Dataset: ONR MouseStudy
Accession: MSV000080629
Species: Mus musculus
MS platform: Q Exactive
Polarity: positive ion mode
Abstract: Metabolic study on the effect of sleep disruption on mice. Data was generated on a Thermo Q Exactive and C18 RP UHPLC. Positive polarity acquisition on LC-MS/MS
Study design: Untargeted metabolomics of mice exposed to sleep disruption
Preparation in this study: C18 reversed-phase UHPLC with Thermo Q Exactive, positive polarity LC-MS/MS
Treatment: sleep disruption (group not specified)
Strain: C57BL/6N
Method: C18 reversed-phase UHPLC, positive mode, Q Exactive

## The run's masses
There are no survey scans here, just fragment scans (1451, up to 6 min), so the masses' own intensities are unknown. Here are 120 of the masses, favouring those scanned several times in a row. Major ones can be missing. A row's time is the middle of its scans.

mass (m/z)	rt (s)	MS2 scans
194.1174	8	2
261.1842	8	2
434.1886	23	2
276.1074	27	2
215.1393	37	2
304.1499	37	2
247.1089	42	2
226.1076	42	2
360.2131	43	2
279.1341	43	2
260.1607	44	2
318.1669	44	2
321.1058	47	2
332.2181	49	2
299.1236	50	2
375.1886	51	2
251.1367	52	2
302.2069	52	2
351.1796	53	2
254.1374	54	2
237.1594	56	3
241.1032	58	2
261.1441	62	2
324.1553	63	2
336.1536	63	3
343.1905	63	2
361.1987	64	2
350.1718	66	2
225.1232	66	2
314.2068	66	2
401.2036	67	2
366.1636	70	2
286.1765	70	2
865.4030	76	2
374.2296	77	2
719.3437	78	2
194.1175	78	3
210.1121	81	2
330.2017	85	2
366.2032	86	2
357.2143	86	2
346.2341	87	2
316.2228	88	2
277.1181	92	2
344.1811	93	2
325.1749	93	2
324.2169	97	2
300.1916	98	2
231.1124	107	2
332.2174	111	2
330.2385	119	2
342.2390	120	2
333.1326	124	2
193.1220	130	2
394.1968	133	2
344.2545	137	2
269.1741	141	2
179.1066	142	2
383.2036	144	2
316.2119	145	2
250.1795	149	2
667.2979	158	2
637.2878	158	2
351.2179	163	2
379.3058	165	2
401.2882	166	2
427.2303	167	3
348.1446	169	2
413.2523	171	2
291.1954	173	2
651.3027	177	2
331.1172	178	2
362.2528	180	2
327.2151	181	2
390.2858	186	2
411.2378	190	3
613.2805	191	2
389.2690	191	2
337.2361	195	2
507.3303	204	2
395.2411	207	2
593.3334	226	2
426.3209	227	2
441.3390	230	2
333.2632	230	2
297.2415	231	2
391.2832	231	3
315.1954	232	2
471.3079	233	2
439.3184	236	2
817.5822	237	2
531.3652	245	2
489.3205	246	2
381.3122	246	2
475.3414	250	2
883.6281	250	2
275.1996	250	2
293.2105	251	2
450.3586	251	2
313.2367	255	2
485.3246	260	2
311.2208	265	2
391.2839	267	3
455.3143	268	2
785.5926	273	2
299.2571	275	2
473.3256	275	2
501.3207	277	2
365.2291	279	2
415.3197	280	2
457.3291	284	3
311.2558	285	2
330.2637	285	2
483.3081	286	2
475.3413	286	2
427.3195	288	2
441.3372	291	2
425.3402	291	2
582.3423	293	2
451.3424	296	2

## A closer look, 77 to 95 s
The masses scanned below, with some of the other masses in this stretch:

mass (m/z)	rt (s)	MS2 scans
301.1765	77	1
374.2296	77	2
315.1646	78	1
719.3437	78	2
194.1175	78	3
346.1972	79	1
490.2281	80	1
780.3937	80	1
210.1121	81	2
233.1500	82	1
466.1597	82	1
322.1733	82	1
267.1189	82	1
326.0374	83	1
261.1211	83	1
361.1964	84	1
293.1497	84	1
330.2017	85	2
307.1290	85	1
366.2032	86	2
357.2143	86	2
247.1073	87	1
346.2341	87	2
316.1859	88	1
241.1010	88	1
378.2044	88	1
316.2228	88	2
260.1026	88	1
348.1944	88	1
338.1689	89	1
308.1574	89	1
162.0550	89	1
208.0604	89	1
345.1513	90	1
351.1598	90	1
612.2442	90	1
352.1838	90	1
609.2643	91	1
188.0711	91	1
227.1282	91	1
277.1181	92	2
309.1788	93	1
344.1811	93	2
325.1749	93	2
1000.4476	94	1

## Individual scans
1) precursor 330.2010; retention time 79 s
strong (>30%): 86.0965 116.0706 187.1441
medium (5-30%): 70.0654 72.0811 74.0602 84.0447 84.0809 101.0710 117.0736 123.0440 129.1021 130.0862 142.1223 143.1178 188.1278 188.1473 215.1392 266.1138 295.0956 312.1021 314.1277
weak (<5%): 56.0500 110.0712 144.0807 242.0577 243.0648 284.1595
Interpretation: C15H28N3O5+; most likely C15H27N3O5 as [M+H]+. No structure assigned. Estimated probability 0.96. Likely class: Carboxylic acids and derivatives.
Ranked candidates for C15H27N3O5 [M+H]+: Thr-Ile-Pro, CCC(C)C(NC(=O)C(N)C(C)O)C(=O)N1CCCC1C(=O)O, p=0.17; Thr-Leu-Pro, CC(C)CC(NC(=O)C(N)C(C)O)C(=O)N1CCCC1C(=O)O, p=0.09; none of these, p=0.74
Peaks: m/z 56.0500 C3H6N+; m/z 70.0654 C4H8N+; m/z 72.0811 C4H10N+; m/z 74.0602 C3H8NO+; m/z 84.0447 C4H6NO+; m/z 84.0809 C5H10N+; m/z 86.0965 C5H12N+; m/z 101.0710 C4H9N2O+; m/z 110.0712 C5H8N3+; m/z 116.0706 C5H10NO2+; m/z 123.0440 C7H7O2+; m/z 129.1021 C6H13N2O+; m/z 130.0862 C6H12NO2+; m/z 142.1223 C8H16NO+ loss of C7H12N2O4; m/z 143.1178 C7H15N2O+ loss of C8H13NO4; m/z 187.1441 C9H19N2O2+ loss of C6H9NO3; m/z 188.1278 C9H18NO3+ loss of C6H10N2O2; m/z 215.1392 C10H19N2O3+ loss of C5H9NO2

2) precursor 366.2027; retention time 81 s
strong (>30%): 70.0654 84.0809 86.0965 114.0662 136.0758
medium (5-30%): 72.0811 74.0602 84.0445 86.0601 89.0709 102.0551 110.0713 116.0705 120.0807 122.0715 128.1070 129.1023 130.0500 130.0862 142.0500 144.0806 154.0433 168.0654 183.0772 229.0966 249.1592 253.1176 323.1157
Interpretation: C18H28N3O5+; most likely C18H27N3O5 as [M+H]+. No structure assigned. This scan alone may not settle the call. Estimated probability 0.81.
Peaks: m/z 70.0654 C4H8N+; m/z 72.0811 C4H10N+; m/z 74.0602 C3H8NO+; m/z 84.0445 C4H6NO+; m/z 84.0809 C5H10N+; m/z 86.0601 C4H8NO+; m/z 86.0965 C5H12N+; m/z 89.0709 C3H9N2O+; m/z 102.0551 C4H8NO2+; m/z 110.0713 C5H8N3+; m/z 114.0662 C4H8N3O+; m/z 120.0807 C8H10N+; m/z 122.0715 C6H8N3+; m/z 128.1070 C7H14NO+; m/z 129.1023 C6H13N2O+; m/z 130.0500 C5H8NO3+; m/z 130.0862 C6H12NO2+; m/z 136.0758 C8H10NO+; m/z 142.0500 C6H8NO3+; m/z 144.0806 C10H10N+; m/z 168.0654 C8H10NO3+ loss of C10H18N2O2; m/z 183.0772 C8H11N2O3+ loss of C10H17NO2; m/z 249.1592 C14H21N2O2+ loss of C4H7NO3; m/z 253.1176 C12H17N2O4+ loss of C6H11NO

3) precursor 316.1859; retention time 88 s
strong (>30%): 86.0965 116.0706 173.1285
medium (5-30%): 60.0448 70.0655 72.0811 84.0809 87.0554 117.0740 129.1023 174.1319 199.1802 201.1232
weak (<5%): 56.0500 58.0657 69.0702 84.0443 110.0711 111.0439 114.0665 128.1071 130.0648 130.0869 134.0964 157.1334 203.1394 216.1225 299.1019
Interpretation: C14H26N3O5+; most likely C14H25N3O5 as [M+H]+. No structure assigned. Estimated probability 0.98. Likely class: Carboxylic acids and derivatives.
Ranked candidates for C14H25N3O5 [M+H]+: Ser-Ile-Pro, CCC(C)C(NC(=O)C(N)CO)C(=O)N1CCCC1C(=O)O, p=0.17; Ser-Leu-Pro, CC(C)CC(NC(=O)C(N)CO)C(=O)N1CCCC1C(=O)O, p=0.05; Ile-Ser-Pro, CCC(C)C(N)C(=O)NC(CO)C(=O)N1CCCC1C(=O)O, p=0.05; none of these, p=0.73
Peaks: m/z 60.0448 C2H6NO+; m/z 70.0655 C4H8N+; m/z 72.0811 C4H10N+; m/z 84.0809 C5H10N+; m/z 86.0965 C5H12N+; m/z 87.0554 C3H7N2O+; m/z 111.0439 C6H7O2+; m/z 116.0706 C5H10NO2+; m/z 129.1023 C6H13N2O+ loss of C8H13NO4; m/z 173.1285 C8H17N2O2+ loss of C6H9NO3; m/z 199.1802 C11H23N2O+ loss of C3H3NO4; m/z 201.1232 C9H17N2O3+ loss of C5H9NO2

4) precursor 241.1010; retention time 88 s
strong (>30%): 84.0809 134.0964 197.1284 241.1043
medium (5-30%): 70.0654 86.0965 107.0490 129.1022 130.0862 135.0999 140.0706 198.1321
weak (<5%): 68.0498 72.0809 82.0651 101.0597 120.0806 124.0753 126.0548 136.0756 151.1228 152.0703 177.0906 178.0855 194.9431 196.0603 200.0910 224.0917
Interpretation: Fragments with one fitting formula: 134.0964 C9H12N+, 86.0965 C5H12N+, 84.0809 C5H10N+, 70.0654 C4H8N+. Often a marker: 86.0965 (leucine or isoleucine immonium), 84.0809 (lysine or pipecolate immonium); isomers are possible. Candidate ion formulas, none certain: C11H17N2O2S+ 0.22. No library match.

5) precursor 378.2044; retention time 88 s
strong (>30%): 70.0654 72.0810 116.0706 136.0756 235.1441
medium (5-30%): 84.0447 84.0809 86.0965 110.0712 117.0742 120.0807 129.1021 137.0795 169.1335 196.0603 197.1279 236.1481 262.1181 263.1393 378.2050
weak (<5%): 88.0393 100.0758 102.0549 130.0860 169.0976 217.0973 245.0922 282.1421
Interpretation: Tentatively Val-Tyr-Pro, CC(C)C(N)C(=O)NC(Cc1ccc(O)cc1)C(=O)N1CCCC1C(=O)O or a related isomer (C19H27N3O5, [M+H]+). Estimated probability 0.52. Likely class: Carboxylic acids and derivatives.
Ranked candidates for C19H27N3O5 [M+H]+: Val-Tyr-Pro, CC(C)C(N)C(=O)NC(Cc1ccc(O)cc1)C(=O)N1CCCC1C(=O)O, p=0.25; Tyr-Val-Pro, CC(C)C(NC(=O)C(N)Cc1ccc(O)cc1)C(=O)N1CCCC1C(=O)O, p=0.21; none of these, p=0.54
Peaks: m/z 70.0654 C4H8N+; m/z 72.0810 C4H10N+; m/z 84.0447 C4H6NO+; m/z 84.0809 C5H10N+; m/z 86.0965 C5H12N+; m/z 110.0712 C5H8N3+; m/z 116.0706 C5H10NO2+; m/z 120.0807 C8H10N+; m/z 129.1021 C6H13N2O+; m/z 130.0860 C6H12NO2+; m/z 136.0756 C8H10NO+; m/z 169.1335 C9H17N2O+; m/z 196.0603 C9H10NO4+ loss of C10H18N2O; m/z 197.1279 C10H17N2O2+ loss of C9H11NO3; m/z 217.0973 C12H13N2O2+ loss of C7H15NO3; m/z 235.1441 C13H19N2O2+ loss of C6H9NO3; m/z 262.1181 C13H16N3O3+ loss of C6H12O2; m/z 263.1393 C14H19N2O3+ loss of C5H9NO2; m/z 378.2050 precursor

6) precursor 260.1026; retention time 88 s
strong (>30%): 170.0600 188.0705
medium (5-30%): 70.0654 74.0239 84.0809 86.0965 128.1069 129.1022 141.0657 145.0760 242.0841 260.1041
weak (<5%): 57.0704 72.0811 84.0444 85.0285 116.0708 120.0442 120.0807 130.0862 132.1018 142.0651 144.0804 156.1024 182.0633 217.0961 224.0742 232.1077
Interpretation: Ion formula C13H14N3O3+; adduct and structure open. This scan alone may not settle the call. Estimated probability 0.91.
Peaks: m/z 70.0654 C4H8N+ loss of C9H6N2O3; m/z 74.0239 C2H4NO2+ loss of C11H10N2O; m/z 84.0809 C5H10N+ loss of C8H4N2O3; m/z 120.0442 C7H6NO+ loss of C6H8N2O2; m/z 141.0657 C6H9N2O2+ loss of C7H5NO; m/z 142.0651 C10H8N+ loss of C3H6N2O3; m/z 145.0760 C9H9N2+ loss of C4H5NO3; m/z 170.0600 C11H8NO+ loss of C2H6N2O2; m/z 188.0705 C11H10NO2+ loss of C2H4N2O; m/z 232.1077 C12H14N3O2+ loss of CO; m/z 260.1041 precursor

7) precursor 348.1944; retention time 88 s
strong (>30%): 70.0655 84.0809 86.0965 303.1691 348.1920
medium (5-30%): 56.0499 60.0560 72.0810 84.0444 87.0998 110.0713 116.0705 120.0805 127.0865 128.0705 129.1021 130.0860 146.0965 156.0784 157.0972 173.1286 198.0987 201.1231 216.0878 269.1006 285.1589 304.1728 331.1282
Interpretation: Fragments with one fitting formula: 146.0965 C10H12N+, 120.0805 C8H10N+, 116.0705 C5H10NO2+, 86.0965 C5H12N+, 84.0809 C5H10N+, 84.0444 C4H6NO+, 72.0810 C4H10N+, 70.0655 C4H8N+, 56.0499 C3H6N+. Often a marker: 120.0805 (phenylalanine immonium), 86.0965 (leucine or isoleucine immonium), 84.0809 (lysine or pipecolate immonium); isomers are possible. Formula: undetermined. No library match.

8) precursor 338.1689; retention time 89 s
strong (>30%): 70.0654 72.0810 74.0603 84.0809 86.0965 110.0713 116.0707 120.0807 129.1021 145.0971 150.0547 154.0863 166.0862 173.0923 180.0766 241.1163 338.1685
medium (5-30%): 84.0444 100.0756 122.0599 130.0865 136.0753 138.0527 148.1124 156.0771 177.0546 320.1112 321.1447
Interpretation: Elutes with scan 3, and the two masses fit one molecule, C14H25N3O5, as [M+H]+ there and [M+Na]+ here. Tentatively Ser-Leu-Pro, CC(C)CC(NC(=O)C(N)CO)C(=O)N1CCCC1C(=O)O or a related isomer (C14H25N3O5, [M+Na]+). Estimated probability 0.52. Likely class: Carboxylic acids and derivatives. This ion alone may not settle the call.
Peaks: m/z 70.0654 C4H8N+; m/z 72.0810 C4H10N+; m/z 74.0603 C3H8NO+; m/z 84.0444 C4H6NO+; m/z 84.0809 C5H10N+; m/z 86.0965 C5H12N+; m/z 100.0756 C5H10NO+; m/z 110.0713 C5H8N3+; m/z 116.0707 C5H10NO2+; m/z 120.0807 C8H10N+; m/z 122.0599 C7H8NO+; m/z 129.1021 C6H13N2O+; m/z 130.0865 C6H12NO2+; m/z 136.0753 C8H10NO+; m/z 138.0527 C5H9NNaO2+; m/z 145.0971 C6H13N2O2+ loss of C8H12NNaO3; m/z 148.1124 C10H14N+ loss of C4H11N2NaO5; m/z 150.0547 C8H8NO2+; m/z 154.0863 C8H12NO2+ loss of C6H13N2NaO3; m/z 156.0771 C6H10N3O2+ loss of C8H15NaO3; m/z 166.0862 C9H12NO2+ loss of C5H13N2NaO3; m/z 173.0923 C7H13N2O3+ loss of C7H12NNaO2; m/z 177.0546 C10H9O3+; m/z 180.0766 C8H10N3O2+; m/z 241.1163 C9H18N2NaO4+ loss of C5H7NO; m/z 338.1685 precursor

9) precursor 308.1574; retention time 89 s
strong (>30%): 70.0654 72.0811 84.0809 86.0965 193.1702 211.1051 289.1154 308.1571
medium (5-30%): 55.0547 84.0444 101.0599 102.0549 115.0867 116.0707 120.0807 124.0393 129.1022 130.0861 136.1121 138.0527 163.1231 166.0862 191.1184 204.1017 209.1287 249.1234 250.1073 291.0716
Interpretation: C13H23N3NaO4+; most likely C13H23N3O4 as [M+Na]+. No structure assigned. Estimated probability 0.88. Likely class: Carboxylic acids and derivatives. This ion alone may not settle the call.
Peaks: m/z 55.0547 C4H7+; m/z 70.0654 C4H8N+; m/z 72.0811 C4H10N+; m/z 84.0444 C4H6NO+; m/z 84.0809 C5H10N+; m/z 86.0965 C5H12N+; m/z 101.0599 C5H9O2+; m/z 102.0549 C4H8NO2+; m/z 115.0867 C5H11N2O+ loss of C8H12NNaO3; m/z 116.0707 C5H10NO2+ loss of C8H13N2NaO2; m/z 120.0807 C8H10N+ loss of C5H13N2NaO4; m/z 124.0393 C6H6NO2+ loss of C7H17N2NaO2; m/z 129.1022 C6H13N2O+ loss of C7H10NNaO3; m/z 130.0861 C6H12NO2+ loss of C7H11N2NaO2; m/z 136.1121 C9H14N+ loss of C4H9N2NaO4; m/z 138.0527 C5H9NNaO2+ loss of C8H14N2O2; m/z 163.1231 C10H15N2+ loss of C3H8NNaO4; m/z 166.0862 C9H12NO2+ loss of C4H11N2NaO2; m/z 191.1184 C11H15N2O+; m/z 193.1702 C12H21N2+ loss of CH2NNaO4; m/z 204.1017 C12H14NO2+; m/z 209.1287 C11H17N2O2+ loss of C2H6NNaO2; m/z 211.1051 C8H16N2NaO3+ loss of C5H7NO; m/z 249.1234 C13H17N2O3+; m/z 308.1571 precursor

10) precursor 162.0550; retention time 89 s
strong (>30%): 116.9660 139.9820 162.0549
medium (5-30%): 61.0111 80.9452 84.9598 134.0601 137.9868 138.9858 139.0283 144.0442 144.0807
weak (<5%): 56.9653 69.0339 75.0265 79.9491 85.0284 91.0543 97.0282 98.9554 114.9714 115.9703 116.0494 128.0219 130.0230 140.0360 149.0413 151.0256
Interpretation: Tentative composition C9H8NO2+. May be an in-source fragment. Much of the strong signal is not assigned to this ion.

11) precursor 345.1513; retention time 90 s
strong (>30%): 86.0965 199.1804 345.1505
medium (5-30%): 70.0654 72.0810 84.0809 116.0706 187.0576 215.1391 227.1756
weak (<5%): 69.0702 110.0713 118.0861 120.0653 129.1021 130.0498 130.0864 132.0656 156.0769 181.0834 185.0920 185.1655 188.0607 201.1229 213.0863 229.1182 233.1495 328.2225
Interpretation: Fragments with one fitting formula: 116.0706 C5H10NO2+, 86.0965 C5H12N+, 84.0809 C5H10N+, 72.0810 C4H10N+, 70.0654 C4H8N+. Often a marker: 86.0965 (leucine or isoleucine immonium), 70.0654 (proline immonium); isomers are possible. Formula: undetermined. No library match.

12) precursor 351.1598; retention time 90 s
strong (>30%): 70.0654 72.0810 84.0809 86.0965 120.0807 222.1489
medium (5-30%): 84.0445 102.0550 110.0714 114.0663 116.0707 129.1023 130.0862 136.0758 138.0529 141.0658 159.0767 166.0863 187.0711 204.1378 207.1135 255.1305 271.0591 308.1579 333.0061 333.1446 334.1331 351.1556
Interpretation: Fragments with one fitting formula: 141.0658 C6H9N2O2+, 120.0807 C8H10N+, 116.0707 C5H10NO2+, 102.0550 C4H8NO2+, 86.0965 C5H12N+, 84.0809 C5H10N+, 84.0445 C4H6NO+, 72.0810 C4H10N+, 70.0654 C4H8N+. Often a marker: 120.0807 (phenylalanine immonium), 86.0965 (leucine or isoleucine immonium), 84.0809 (lysine or pipecolate immonium); isomers are possible. Candidate ion formulas, none certain: C14H27N2O6S+ 0.13. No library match.

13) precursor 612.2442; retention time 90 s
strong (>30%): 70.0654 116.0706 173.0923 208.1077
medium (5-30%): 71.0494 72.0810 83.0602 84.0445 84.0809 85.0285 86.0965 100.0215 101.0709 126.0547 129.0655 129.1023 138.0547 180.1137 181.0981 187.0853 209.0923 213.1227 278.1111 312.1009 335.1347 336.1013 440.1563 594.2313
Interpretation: C25H38N7O9S+; most likely C25H37N7O9S as [M+H]+. No structure assigned. Estimated probability 0.71.
Peaks: m/z 70.0654 C4H8N+; m/z 71.0494 C4H7O+; m/z 72.0810 C4H10N+; m/z 83.0602 C4H7N2+; m/z 84.0445 C4H6NO+; m/z 84.0809 C5H10N+; m/z 85.0285 C4H5O2+; m/z 86.0965 C5H12N+; m/z 100.0215 C4H6NS+; m/z 101.0709 C4H9N2O+; m/z 116.0706 C5H10NO2+; m/z 126.0547 C6H8NO2+; m/z 129.0655 C5H9N2O2+; m/z 129.1023 C6H13N2O+; m/z 138.0547 C7H8NO2+; m/z 173.0923 C7H13N2O3+; m/z 180.1137 C9H14N3O+; m/z 181.0981 C9H13N2O2+; m/z 208.1077 C10H14N3O2+; m/z 209.0923 C10H13N2O3+; m/z 213.1227 C10H17N2O3+; m/z 440.1563 C13H26N7O8S+ loss of C12H12O; m/z 594.2313 C25H36N7O8S+ loss of H2O

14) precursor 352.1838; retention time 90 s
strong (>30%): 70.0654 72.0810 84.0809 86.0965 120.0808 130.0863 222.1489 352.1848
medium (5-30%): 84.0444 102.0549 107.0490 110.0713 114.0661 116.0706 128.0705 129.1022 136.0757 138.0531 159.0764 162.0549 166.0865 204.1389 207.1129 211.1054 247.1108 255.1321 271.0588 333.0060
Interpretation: Fragments with one fitting formula: 159.0764 C6H11N2O3+, 120.0808 C8H10N+, 116.0706 C5H10NO2+, 102.0549 C4H8NO2+, 86.0965 C5H12N+, 84.0809 C5H10N+, 84.0444 C4H6NO+, 72.0810 C4H10N+, 70.0654 C4H8N+. Often a marker: 120.0808 (phenylalanine immonium), 86.0965 (leucine or isoleucine immonium), 84.0809 (lysine or pipecolate immonium); isomers are possible. Candidate ion formulas, none certain: C15H27N3NaO5+ 0.13. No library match.

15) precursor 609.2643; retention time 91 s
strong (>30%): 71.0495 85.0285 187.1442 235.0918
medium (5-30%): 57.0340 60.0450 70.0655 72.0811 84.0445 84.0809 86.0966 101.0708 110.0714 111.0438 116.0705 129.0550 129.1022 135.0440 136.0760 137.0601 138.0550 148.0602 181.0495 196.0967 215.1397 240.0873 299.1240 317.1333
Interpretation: Fragments with one fitting formula: 136.0760 C8H10NO+, 129.0550 C6H9O3+, 116.0705 C5H10NO2+, 101.0708 C4H9N2O+, 86.0966 C5H12N+, 85.0285 C4H5O2+, 84.0809 C5H10N+, 84.0445 C4H6NO+, 72.0811 C4H10N+, 71.0495 C4H7O+, 70.0655 C4H8N+, 60.0450 C2H6NO+, 57.0340 C3H5O+. Often a marker: 136.0760 (tyrosine immonium), 86.0966 (leucine or isoleucine immonium), 84.0809 (lysine or pipecolate immonium); isomers are possible. Formula: undetermined. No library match.

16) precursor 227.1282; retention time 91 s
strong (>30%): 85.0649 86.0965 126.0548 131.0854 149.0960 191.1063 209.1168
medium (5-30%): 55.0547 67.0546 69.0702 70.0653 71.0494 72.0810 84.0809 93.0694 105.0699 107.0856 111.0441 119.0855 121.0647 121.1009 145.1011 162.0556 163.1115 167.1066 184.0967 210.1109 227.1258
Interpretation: Losses from the precursor: H2O to 209.1168, 2 H2O to 191.1063, C2H4O2 to 167.1066, CH2O2 + H2O to 163.1115. Fragments with one fitting formula: 119.0855 C9H11+, 107.0856 C8H11+, 105.0699 C8H9+, 93.0694 C7H9+, 86.0965 C5H12N+, 84.0809 C5H10N+, 72.0810 C4H10N+, 71.0494 C4H7O+, 70.0653 C4H8N+, 69.0702 C5H9+, 67.0546 C5H7+, 55.0547 C4H7+. Often a marker: 86.0965 (leucine or isoleucine immonium), 84.0809 (lysine or pipecolate immonium), 70.0653 (proline immonium); isomers are possible. Formula: undetermined. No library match.

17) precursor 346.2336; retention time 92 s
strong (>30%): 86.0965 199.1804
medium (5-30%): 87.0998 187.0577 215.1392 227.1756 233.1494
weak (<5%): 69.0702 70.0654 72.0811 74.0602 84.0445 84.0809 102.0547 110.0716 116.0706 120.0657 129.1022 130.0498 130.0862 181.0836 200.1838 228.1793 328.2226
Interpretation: Tentatively Leu-Leu-Thr, CC(C)CC(N)C(=O)NC(CC(C)C)C(=O)NC(C(=O)O)C(C)O or a related isomer (C16H31N3O5, [M+H]+). Estimated probability 0.51. Likely class: Polypeptides.
Peaks: m/z 72.0811 C4H10N+; m/z 84.0809 C5H10N+; m/z 86.0965 C5H12N+; m/z 187.0577 C6H9N3O4+•; m/z 199.1804 C11H23N2O+ loss of C5H9NO4; m/z 215.1392 C10H19N2O3+ loss of C6H13NO2; m/z 227.1756 C12H23N2O2+ loss of C4H9NO3; m/z 233.1494 C10H21N2O4+ loss of C6H11NO

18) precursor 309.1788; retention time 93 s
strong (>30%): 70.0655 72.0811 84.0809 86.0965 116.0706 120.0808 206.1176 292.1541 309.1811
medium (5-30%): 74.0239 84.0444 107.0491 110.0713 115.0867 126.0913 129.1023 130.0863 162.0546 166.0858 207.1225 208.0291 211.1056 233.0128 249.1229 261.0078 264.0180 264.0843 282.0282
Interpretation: Tentative composition C16H25N2O4+. This scan alone may not settle the call. Estimated probability 0.85.
Peaks: m/z 70.0655 C4H8N+; m/z 72.0811 C4H10N+; m/z 74.0239 C2H4NO2+; m/z 84.0444 C4H6NO+; m/z 84.0809 C5H10N+; m/z 86.0965 C5H12N+; m/z 107.0491 C7H7O+; m/z 115.0867 C5H11N2O+ loss of C11H14O3; m/z 116.0706 C5H10NO2+ loss of C11H15NO2; m/z 120.0808 C8H10N+ loss of C8H15NO4; m/z 126.0913 C7H12NO+ loss of C9H13NO3; m/z 129.1023 C6H13N2O+ loss of C10H12O3; m/z 130.0863 C6H12NO2+ loss of C10H13NO2; m/z 162.0546 C9H8NO2+ loss of C7H17NO2; m/z 166.0858 C9H12NO2+ loss of C7H13NO2; m/z 206.1176 C12H16NO2+ loss of C4H9NO2; m/z 249.1229 C13H17N2O3+ loss of C3H8O; m/z 292.1541 C16H22NO4+ loss of NH3; m/z 309.1811 precursor

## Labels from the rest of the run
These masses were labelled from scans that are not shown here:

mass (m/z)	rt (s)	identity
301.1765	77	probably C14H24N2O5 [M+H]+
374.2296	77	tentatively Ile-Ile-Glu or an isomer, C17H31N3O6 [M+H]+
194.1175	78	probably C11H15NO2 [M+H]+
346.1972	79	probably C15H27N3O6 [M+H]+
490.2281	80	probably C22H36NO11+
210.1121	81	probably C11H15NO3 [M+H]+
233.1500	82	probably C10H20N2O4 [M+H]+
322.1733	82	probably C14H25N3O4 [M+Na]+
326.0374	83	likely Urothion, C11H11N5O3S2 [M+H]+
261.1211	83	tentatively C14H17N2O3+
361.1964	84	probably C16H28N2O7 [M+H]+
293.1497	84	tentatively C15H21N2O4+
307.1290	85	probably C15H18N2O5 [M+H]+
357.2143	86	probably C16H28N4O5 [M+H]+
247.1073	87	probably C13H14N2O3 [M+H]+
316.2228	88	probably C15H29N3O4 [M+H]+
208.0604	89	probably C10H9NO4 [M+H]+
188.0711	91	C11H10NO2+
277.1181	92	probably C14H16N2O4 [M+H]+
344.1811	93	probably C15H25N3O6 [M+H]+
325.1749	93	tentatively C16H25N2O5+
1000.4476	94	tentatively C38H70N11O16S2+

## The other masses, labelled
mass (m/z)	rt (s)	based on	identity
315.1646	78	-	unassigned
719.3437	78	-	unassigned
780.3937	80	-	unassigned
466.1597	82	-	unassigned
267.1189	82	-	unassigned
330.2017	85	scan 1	probably C15H27N3O5 [M+H]+
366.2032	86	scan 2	probably C18H27N3O5 [M+H]+
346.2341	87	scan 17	tentatively Leu-Leu-Thr or an isomer, C16H31N3O5 [M+H]+
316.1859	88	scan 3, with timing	probably [M+H]+ of the molecule that gives 338.1689 (tentatively Ser-Leu-Pro or an isomer)
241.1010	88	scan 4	unassigned
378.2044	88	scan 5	tentatively Val-Tyr-Pro or an isomer, C19H27N3O5 [M+H]+
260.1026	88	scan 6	probably C13H14N3O3+
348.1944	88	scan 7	unassigned
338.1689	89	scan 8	tentatively Ser-Leu-Pro or an isomer, C14H25N3O5 [M+Na]+
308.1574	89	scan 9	probably C13H23N3O4 [M+Na]+
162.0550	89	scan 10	tentatively C9H8NO2+ (the spectrum may be mixed)
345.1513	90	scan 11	unassigned
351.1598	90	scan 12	unassigned
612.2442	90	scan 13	probably C25H37N7O9S [M+H]+
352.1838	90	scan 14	unassigned
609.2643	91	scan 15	unassigned
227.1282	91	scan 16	unassigned
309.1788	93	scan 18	tentatively C16H25N2O4+

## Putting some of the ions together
- At 89 s, 2 masses probably come from one molecule, tentatively Ser-Leu-Pro or an isomer (C14H25N3O5): 338.1689 [M+Na]+ and 316.1859 [M+H]+.